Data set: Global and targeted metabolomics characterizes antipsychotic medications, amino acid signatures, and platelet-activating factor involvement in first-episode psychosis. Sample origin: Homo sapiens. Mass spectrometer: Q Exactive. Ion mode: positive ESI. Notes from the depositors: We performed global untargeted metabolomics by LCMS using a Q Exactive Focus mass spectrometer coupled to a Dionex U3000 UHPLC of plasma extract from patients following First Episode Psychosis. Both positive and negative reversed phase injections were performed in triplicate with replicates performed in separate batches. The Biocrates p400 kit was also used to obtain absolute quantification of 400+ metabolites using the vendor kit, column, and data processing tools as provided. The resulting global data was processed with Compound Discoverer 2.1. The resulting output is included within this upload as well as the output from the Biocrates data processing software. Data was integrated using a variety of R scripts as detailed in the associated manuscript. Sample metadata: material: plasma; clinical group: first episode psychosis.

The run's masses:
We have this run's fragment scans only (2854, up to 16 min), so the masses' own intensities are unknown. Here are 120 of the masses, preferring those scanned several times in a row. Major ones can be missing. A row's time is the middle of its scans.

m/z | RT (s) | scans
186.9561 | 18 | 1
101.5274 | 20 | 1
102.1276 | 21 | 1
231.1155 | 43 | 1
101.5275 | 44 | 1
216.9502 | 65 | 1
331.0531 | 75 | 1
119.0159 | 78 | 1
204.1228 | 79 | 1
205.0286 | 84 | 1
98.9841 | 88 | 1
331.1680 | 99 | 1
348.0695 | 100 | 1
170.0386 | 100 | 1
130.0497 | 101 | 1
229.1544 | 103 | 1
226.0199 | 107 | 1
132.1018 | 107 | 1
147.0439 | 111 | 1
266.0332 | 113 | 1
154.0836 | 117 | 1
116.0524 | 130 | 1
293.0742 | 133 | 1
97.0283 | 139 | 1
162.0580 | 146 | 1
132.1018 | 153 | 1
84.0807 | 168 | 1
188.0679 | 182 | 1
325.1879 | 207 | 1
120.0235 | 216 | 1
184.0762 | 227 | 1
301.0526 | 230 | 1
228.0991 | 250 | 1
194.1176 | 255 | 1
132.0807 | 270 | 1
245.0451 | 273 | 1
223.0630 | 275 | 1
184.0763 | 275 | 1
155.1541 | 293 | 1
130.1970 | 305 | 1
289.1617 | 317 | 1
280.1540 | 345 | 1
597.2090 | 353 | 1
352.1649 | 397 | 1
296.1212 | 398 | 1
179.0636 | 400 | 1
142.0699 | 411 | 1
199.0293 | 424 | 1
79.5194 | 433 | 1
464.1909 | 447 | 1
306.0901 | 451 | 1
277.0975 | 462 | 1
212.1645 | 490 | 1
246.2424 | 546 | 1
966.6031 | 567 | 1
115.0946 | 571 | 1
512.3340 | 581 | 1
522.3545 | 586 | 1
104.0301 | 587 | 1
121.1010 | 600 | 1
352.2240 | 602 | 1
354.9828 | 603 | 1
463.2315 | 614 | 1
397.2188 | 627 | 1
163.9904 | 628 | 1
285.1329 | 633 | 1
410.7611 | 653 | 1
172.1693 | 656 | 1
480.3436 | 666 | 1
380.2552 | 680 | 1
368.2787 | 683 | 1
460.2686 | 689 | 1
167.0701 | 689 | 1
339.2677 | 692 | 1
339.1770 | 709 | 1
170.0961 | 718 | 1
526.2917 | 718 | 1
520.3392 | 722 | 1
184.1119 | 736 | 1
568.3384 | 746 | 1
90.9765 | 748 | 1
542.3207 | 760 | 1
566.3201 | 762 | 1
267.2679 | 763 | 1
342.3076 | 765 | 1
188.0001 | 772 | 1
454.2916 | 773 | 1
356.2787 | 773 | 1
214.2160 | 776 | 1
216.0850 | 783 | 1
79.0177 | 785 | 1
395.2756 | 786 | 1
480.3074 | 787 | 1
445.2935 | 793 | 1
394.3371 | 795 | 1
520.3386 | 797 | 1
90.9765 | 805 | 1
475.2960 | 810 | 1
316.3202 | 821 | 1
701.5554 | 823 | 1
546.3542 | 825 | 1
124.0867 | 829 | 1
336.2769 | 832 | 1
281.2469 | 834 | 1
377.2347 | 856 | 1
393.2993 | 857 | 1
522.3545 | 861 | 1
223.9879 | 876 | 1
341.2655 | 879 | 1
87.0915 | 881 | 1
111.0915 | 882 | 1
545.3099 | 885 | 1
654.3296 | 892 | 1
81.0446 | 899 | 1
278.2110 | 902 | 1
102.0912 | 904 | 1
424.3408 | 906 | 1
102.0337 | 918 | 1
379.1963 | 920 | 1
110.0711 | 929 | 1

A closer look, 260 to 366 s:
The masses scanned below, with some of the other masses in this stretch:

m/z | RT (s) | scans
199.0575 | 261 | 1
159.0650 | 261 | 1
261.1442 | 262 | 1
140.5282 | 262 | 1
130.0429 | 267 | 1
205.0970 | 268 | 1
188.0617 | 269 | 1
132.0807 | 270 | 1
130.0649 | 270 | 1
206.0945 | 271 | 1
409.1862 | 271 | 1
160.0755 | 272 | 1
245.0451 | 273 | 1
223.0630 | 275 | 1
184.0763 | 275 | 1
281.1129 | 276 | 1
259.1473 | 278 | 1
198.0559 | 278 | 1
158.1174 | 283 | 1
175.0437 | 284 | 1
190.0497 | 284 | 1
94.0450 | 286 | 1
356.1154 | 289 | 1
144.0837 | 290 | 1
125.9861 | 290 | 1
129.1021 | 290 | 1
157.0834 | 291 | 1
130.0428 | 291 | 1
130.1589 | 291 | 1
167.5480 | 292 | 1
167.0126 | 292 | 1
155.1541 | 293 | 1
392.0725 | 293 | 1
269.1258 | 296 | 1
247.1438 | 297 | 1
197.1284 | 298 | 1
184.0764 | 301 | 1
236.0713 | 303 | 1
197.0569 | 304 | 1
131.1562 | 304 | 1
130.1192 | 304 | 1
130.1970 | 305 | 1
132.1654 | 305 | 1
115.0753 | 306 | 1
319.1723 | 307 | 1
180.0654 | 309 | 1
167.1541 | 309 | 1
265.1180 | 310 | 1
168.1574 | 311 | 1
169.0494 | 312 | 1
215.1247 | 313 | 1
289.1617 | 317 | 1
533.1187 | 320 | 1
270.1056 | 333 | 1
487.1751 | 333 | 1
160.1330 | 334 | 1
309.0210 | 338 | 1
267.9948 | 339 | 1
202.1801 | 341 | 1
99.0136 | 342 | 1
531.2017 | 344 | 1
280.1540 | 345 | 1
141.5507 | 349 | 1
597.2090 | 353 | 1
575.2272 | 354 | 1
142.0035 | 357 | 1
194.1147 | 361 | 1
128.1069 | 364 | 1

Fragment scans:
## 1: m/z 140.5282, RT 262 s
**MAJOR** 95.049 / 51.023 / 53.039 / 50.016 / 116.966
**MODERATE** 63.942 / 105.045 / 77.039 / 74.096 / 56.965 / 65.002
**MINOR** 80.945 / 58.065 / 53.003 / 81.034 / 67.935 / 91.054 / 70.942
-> No formula scored well. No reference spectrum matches.

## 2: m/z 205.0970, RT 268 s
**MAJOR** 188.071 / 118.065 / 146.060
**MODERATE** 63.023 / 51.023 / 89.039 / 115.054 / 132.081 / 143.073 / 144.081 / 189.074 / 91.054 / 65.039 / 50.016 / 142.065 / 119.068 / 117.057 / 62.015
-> [M+H]+ of C11H12N2O2. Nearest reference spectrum Tryptophan, NC(Cc1c[nH]c2ccccc12)C(=O)O; the fit is partial, so an isomer is as likely. (Organoheterocyclic compounds > Indoles and derivatives).
Annotated peaks:
91.054 C7H7+
115.054 C9H7+
118.065 C8H8N+
132.081 C9H10N+
142.065 C10H8N+
143.073 C10H9N+•
144.081 C10H10N+
146.060 C9H8NO+
188.071 C11H10NO2+

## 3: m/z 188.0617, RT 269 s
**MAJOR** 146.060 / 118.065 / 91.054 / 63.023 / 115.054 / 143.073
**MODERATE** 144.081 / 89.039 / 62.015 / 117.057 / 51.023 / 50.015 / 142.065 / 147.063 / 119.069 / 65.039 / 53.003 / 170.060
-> No formula scored well. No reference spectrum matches.

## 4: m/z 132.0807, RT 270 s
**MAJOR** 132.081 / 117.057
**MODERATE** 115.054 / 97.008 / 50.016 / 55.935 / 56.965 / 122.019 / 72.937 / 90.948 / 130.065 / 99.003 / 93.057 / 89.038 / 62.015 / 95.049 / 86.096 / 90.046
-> The ion is C9H10N+. Estimated probability 1.00.
Annotated peaks:
50.016 C4H2+•
89.038 C7H5+
90.046 C7H6+•
93.057 C6H7N+•
115.054 C9H7+
117.057 C8H7N+•
132.081 C9H10N+ (precursor)

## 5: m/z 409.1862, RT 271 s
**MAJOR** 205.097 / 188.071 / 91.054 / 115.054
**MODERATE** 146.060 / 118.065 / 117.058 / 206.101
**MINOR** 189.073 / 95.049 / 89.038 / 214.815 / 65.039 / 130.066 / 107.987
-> Elutes with scan 2, and the two masses fit one molecule, C11H12N2O2, as [M+H]+ there and [2M+H]+ here. The ion is then C22H25N4O4+.
Annotated peaks:
91.054 C7H7+
95.049 C6H7O+
115.054 C9H7+
117.058 C8H7N+•
118.065 C8H8N+
146.060 C9H8NO+
188.071 C11H10NO2+
205.097 C11H13N2O2+

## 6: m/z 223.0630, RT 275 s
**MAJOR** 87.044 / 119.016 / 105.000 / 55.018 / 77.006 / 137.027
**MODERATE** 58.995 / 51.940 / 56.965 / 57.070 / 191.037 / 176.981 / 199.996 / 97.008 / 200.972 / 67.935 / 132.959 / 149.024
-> [M+H]+ of C8H14O5S; best candidate, uncertain: methyl 3-(3-methoxy-3-oxopropyl)sulfinylpropanoate, COC(=O)CCS(=O)CCC(=O)OC. Estimated probability 0.59. Class: Carboxylic acids and derivatives.
Annotated peaks:
55.018 C3H3O+
57.070 C4H9+
58.995 C2H3S+
77.006 C2H5OS+
87.044 C4H7O2+
105.000 C3H5O2S+
119.016 C4H7O2S+
137.027 C4H9O3S+
191.037 C7H11O4S+
Structure candidates for C8H14O5S [M+H]+, most likely first:
0.59 methyl 3-(3-methoxy-3-oxopropyl)sulfinylpropanoate, COC(=O)CCS(=O)CCC(=O)OC
0.41 other

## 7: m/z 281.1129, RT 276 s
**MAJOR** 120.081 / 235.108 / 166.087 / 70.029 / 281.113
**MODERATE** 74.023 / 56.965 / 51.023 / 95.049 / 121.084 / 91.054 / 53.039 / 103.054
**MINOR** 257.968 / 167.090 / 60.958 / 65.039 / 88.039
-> [M+H]+ of C13H16N2O5; best candidate, uncertain: beta-aspartyl-phenylalanine, NC(CC(=O)NC(Cc1ccccc1)C(=O)O)C(=O)O. Estimated probability 0.59.
Annotated peaks:
51.023 C4H3+
53.039 C4H5+
70.029 C3H4NO+
74.023 C2H4NO2+
91.054 C7H7+
95.049 C6H7O+
103.054 C8H7+
120.081 C8H10N+
166.087 C9H12NO2+
235.108 C12H15N2O3+
281.113 C13H17N2O5+ (precursor)
Structure candidates for C13H16N2O5 [M+H]+, most likely first:
0.59 beta-aspartyl-phenylalanine, NC(CC(=O)NC(Cc1ccccc1)C(=O)O)C(=O)O
0.05 Asp-Phe, NC(CC(=O)O)C(=O)NC(Cc1ccccc1)C(=O)O
0.36 other

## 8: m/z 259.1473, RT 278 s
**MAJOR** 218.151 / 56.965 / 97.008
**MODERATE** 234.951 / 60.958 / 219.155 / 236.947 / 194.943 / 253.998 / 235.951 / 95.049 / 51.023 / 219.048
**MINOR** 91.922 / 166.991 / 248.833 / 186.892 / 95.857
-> Low-mass fragments fit 95.049 C6H7O+, 51.023 C4H3+. No formula scored well. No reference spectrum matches.

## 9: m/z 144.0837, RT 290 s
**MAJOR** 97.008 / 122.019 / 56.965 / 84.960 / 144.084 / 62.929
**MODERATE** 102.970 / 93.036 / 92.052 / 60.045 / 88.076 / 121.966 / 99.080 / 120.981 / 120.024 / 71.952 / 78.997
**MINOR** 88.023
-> No formula scored well. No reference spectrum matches.

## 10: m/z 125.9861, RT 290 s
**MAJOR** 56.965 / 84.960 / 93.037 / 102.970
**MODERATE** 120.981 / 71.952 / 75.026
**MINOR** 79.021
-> Likely inorganic or metal-containing ion. Estimated probability 0.80.

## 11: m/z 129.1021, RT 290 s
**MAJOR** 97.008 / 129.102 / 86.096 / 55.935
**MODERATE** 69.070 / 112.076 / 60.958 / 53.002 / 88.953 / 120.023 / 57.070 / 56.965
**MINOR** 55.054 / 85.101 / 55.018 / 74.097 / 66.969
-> Likely formula C6H12N2O ([M+H]+, ion C6H13N2O+). Much of the strong signal is not assigned to this ion.

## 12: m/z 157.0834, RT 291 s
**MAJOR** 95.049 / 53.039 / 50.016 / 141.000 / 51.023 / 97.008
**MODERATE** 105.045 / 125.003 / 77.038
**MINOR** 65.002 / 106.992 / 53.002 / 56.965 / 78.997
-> Tentative composition C6H14NaO3+. The call may need more than this one scan.

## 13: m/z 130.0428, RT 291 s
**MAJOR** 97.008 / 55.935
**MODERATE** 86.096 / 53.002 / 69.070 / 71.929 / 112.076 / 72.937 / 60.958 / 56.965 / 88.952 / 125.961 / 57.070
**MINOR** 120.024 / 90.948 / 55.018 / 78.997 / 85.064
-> Low-mass fragments fit 69.070 C5H9+. No formula scored well. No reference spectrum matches.

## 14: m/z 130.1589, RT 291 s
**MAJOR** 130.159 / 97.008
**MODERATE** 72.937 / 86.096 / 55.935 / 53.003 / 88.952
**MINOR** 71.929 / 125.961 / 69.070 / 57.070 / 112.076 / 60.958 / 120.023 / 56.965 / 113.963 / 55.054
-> Tentative composition C8H20N+. This scan alone may not settle the call.

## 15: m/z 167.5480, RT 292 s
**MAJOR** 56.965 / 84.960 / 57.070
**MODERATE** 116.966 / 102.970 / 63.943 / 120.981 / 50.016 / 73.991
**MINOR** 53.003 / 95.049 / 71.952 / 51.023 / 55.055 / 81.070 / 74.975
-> Likely inorganic or metal-containing ion. Estimated probability 0.80.

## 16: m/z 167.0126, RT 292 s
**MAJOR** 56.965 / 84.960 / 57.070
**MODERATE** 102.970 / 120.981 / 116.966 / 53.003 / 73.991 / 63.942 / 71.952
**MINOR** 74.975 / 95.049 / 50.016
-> Likely inorganic or metal-containing ion. Estimated probability 0.80.

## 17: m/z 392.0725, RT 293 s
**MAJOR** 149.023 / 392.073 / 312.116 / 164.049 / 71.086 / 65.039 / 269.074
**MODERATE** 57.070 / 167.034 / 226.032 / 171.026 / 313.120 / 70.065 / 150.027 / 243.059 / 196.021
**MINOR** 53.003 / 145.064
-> Likely formula C17H17N3O4S2 ([M+H]+, ion C17H18N3O4S2+). Estimated probability 0.92. Class: Benzothiazepines.
Annotated peaks:
53.003 C3HO+
57.070 C4H9+
65.039 C5H5+
70.065 C4H8N+
71.086 C5H11+
145.064 C10H9O+
149.023 C8H5O3+
167.034 C8H7O4+
243.059 C13H11N2OS+
269.074 C15H13N2OS+
312.116 C17H18N3OS+
392.073 C17H18N3O4S2+ (precursor)
Structure candidates for C17H17N3O4S2 [M+H]+, most likely first:
0.19 O=S(=O)(O)Oc1ccc2c(c1)Sc1ccccc1C(N1CCNCC1)=N2 (in silico)
0.81 other

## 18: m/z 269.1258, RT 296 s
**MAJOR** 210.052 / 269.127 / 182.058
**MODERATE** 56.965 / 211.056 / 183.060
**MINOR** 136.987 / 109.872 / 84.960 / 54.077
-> The ion is C14H18N2NaO2+. This ion alone may not settle the call. Estimated probability 0.98.
Annotated peaks:
182.058 C10H9NNaO+
210.052 C11H9NNaO2+
269.127 C14H18N2NaO2+ (precursor)

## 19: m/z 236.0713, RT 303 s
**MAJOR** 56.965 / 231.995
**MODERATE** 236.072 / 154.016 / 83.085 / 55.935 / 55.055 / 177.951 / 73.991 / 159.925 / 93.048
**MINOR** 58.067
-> Low-mass fragments fit 83.085 C6H11+, 55.055 C4H7+. No formula scored well. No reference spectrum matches.

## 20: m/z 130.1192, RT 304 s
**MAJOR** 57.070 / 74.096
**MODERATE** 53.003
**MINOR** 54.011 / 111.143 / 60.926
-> No formula scored well. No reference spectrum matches.

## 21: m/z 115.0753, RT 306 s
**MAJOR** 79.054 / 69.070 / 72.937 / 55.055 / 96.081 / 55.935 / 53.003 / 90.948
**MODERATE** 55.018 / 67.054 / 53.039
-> Likely formula C6H10O2 ([M+H]+, ion C6H11O2+). Estimated probability 0.99.
Annotated peaks:
53.003 C3HO+
53.039 C4H5+
55.018 C3H3O+
55.055 C4H7+
67.054 C5H7+
69.070 C5H9+
79.054 C6H7+
Structure candidates for C6H10O2 [M+H]+, most likely first:
0.11 Caprolactone, O=C1CCCCCO1
0.06 5-hexenoic acid, C=CCCCC(=O)O
0.05 5-Hexanolide, CC1CCCC(=O)O1
0.03 Gamma-Caprolactone, CCC1CCC(=O)O1
0.03 Hexane-2,5-dione, CC(=O)CCC(C)=O
0.72 other

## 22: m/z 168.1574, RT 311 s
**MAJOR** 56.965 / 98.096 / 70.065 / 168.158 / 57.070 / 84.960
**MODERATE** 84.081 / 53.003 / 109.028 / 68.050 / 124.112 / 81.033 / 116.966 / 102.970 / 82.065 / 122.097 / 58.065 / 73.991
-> No formula scored well. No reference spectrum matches.

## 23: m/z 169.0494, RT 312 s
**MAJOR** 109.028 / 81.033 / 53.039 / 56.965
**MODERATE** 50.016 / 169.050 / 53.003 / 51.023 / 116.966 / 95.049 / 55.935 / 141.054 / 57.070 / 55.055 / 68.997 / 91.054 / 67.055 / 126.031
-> The ion is C8H9O4+. Estimated probability 1.00. Class: Phenols.
Annotated peaks:
50.016 C4H2+•
51.023 C4H3+
53.003 C3HO+
53.039 C4H5+
55.055 C4H7+
67.055 C5H7+
68.997 C3HO2+
81.033 C5H5O+
91.054 C7H7+
95.049 C6H7O+
109.028 C6H5O2+
141.054 C7H9O3+
169.050 C8H9O4+ (precursor)

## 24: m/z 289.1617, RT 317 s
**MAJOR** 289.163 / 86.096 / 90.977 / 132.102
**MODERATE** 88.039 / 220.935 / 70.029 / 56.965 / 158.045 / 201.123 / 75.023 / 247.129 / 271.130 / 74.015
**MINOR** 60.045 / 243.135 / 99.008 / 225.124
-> Low-mass fragments fit 132.102 C6H14NO2+, 88.039 C3H6NO2+, 86.096 C5H12N+, 70.029 C3H4NO+. Commonly read as 86.096 (leucine or isoleucine immonium), though other structures fit. No formula scored well. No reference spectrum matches.

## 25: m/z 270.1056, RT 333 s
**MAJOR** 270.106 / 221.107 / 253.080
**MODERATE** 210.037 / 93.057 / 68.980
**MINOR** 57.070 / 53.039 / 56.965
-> Tentative composition C15H16N3S+. Estimated probability 0.72.
Annotated peaks:
53.039 C4H5+
57.070 C4H9+
68.980 C3HS+
93.057 C6H7N+•
210.037 C13H8NS+
221.107 C15H13N2+
253.080 C15H13N2S+
270.106 C15H16N3S+ (precursor)

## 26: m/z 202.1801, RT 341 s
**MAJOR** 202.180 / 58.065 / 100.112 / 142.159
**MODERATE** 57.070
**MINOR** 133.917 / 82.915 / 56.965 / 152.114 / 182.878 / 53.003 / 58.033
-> The ion is C11H24NO2+. Estimated probability 0.97.
Annotated peaks:
53.003 C3HO+
57.070 C4H9+
58.065 C3H8N+
100.112 C6H14N+
142.159 C9H20N+
202.180 C11H24NO2+ (precursor)

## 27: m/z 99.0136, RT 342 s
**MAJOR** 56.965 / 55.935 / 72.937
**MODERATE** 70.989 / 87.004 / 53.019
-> Likely inorganic or metal-containing ion. Estimated probability 0.80.

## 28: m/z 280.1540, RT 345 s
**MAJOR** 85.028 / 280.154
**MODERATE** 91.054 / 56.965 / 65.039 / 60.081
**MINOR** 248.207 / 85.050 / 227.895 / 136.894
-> The ion is C15H22NO4+. Estimated probability 1.00. Class: Fatty Acyls.
Annotated peaks:
60.081 C3H10N+
65.039 C5H5+
85.028 C4H5O2+
91.054 C7H7+
280.154 C15H22NO4+ (precursor)

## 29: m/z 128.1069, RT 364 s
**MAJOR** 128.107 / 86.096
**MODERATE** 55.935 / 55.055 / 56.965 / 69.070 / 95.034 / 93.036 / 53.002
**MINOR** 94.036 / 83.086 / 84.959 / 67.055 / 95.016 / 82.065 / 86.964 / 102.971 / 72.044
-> Likely formula C7H13NO ([M+H]+, ion C7H14NO+). Estimated probability 0.97.
Annotated peaks:
53.002 C3HO+
55.055 C4H7+
67.055 C5H7+
69.070 C5H9+
72.044 C3H6NO+
82.065 C5H8N+
83.086 C6H11+
86.096 C5H12N+
128.107 C7H14NO+ (precursor)
Structure candidates, most likely first:
0.29 1-acetylpiperidine, CC(=O)N1CCCCC1 as [M+H]+
0.10 3-Amino-5-methylhexanoic acid, CC(C)CC(N)CC(=O)O as [M+H-H2O]+
0.61 other

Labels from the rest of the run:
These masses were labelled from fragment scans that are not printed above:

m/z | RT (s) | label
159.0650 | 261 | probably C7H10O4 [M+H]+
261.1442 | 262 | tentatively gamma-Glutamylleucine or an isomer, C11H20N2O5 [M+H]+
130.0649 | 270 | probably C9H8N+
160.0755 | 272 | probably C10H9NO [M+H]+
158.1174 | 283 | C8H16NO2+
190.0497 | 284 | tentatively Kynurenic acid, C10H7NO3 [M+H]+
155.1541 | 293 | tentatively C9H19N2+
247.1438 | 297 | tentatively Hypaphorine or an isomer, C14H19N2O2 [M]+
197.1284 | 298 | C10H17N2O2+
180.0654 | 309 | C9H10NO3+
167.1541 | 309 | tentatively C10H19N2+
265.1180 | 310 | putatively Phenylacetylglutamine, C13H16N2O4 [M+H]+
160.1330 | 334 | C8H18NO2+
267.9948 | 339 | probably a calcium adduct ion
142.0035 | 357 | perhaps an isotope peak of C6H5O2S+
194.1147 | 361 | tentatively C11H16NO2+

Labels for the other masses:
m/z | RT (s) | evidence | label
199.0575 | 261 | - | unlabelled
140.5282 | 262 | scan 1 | unlabelled
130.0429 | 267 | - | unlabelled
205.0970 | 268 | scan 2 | tentatively Tryptophan or an isomer, C11H12N2O2 [M+H]+
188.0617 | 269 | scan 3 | unlabelled
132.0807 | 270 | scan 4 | C9H10N+
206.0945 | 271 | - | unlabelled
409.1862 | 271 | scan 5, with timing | probably [2M+H]+ of the molecule that gives 205.0970 (tentatively Tryptophan or an isomer)
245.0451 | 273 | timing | probably [M+Na]+ of the molecule that gives 223.0630 (C8H14O5S)
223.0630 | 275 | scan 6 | tentatively methyl 3-(3-methoxy-3-oxopropyl)sulfinylpropanoate, C8H14O5S [M+H]+
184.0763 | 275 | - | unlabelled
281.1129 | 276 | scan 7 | tentatively beta-aspartyl-phenylalanine, C13H16N2O5 [M+H]+
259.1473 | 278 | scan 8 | unlabelled
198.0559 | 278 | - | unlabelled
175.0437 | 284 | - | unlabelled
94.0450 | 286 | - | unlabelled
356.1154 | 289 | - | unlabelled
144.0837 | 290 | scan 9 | unlabelled
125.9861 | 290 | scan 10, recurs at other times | probably an inorganic or metal-containing ion (perhaps background, or a peak's tail)
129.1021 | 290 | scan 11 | probably C6H12N2O [M+H]+ (the spectrum may be mixed)
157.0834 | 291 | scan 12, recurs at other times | tentatively C6H14NaO3+ (perhaps background, or a peak's tail)
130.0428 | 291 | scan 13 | unlabelled
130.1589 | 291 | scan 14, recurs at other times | tentatively C8H20N+ (perhaps background, or a peak's tail)
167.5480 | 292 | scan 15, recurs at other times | probably an inorganic or metal-containing ion (perhaps background, or a peak's tail)
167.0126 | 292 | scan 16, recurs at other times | probably an inorganic or metal-containing ion (perhaps background, or a peak's tail)
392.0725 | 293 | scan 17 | probably C17H17N3O4S2 [M+H]+
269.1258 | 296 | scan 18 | probably C14H18N2NaO2+
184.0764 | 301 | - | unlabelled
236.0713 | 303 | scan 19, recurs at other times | unlabelled (perhaps background, or a peak's tail)
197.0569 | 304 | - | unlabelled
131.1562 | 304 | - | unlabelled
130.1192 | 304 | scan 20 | unlabelled
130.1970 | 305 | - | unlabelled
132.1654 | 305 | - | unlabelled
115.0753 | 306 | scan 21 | probably C6H10O2 [M+H]+
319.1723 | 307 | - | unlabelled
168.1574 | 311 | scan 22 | unlabelled
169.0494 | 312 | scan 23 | C8H9O4+
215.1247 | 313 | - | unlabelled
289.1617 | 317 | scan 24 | unlabelled
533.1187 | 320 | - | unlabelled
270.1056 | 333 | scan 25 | tentatively C15H16N3S+
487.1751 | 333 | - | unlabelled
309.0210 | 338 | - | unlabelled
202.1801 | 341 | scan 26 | C11H24NO2+
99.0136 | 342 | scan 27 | probably an inorganic or metal-containing ion
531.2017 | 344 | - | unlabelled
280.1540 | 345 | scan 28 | C15H22NO4+
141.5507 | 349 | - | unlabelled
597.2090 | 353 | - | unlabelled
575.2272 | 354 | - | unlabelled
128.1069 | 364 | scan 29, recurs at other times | probably C7H13NO [M+H]+ (perhaps background, or a peak's tail)

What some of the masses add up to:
- At 268 s, 2 masses probably come from one molecule, tentatively Tryptophan or an isomer (C11H12N2O2): 205.0970 [M+H]+ and 409.1862 [2M+H]+.
- At 275 s, 2 masses probably come from one molecule, tentatively methyl 3-(3-methoxy-3-oxopropyl)sulfinylpropanoate (C8H14O5S): 223.0630 [M+H]+ and 245.0451 [M+Na]+.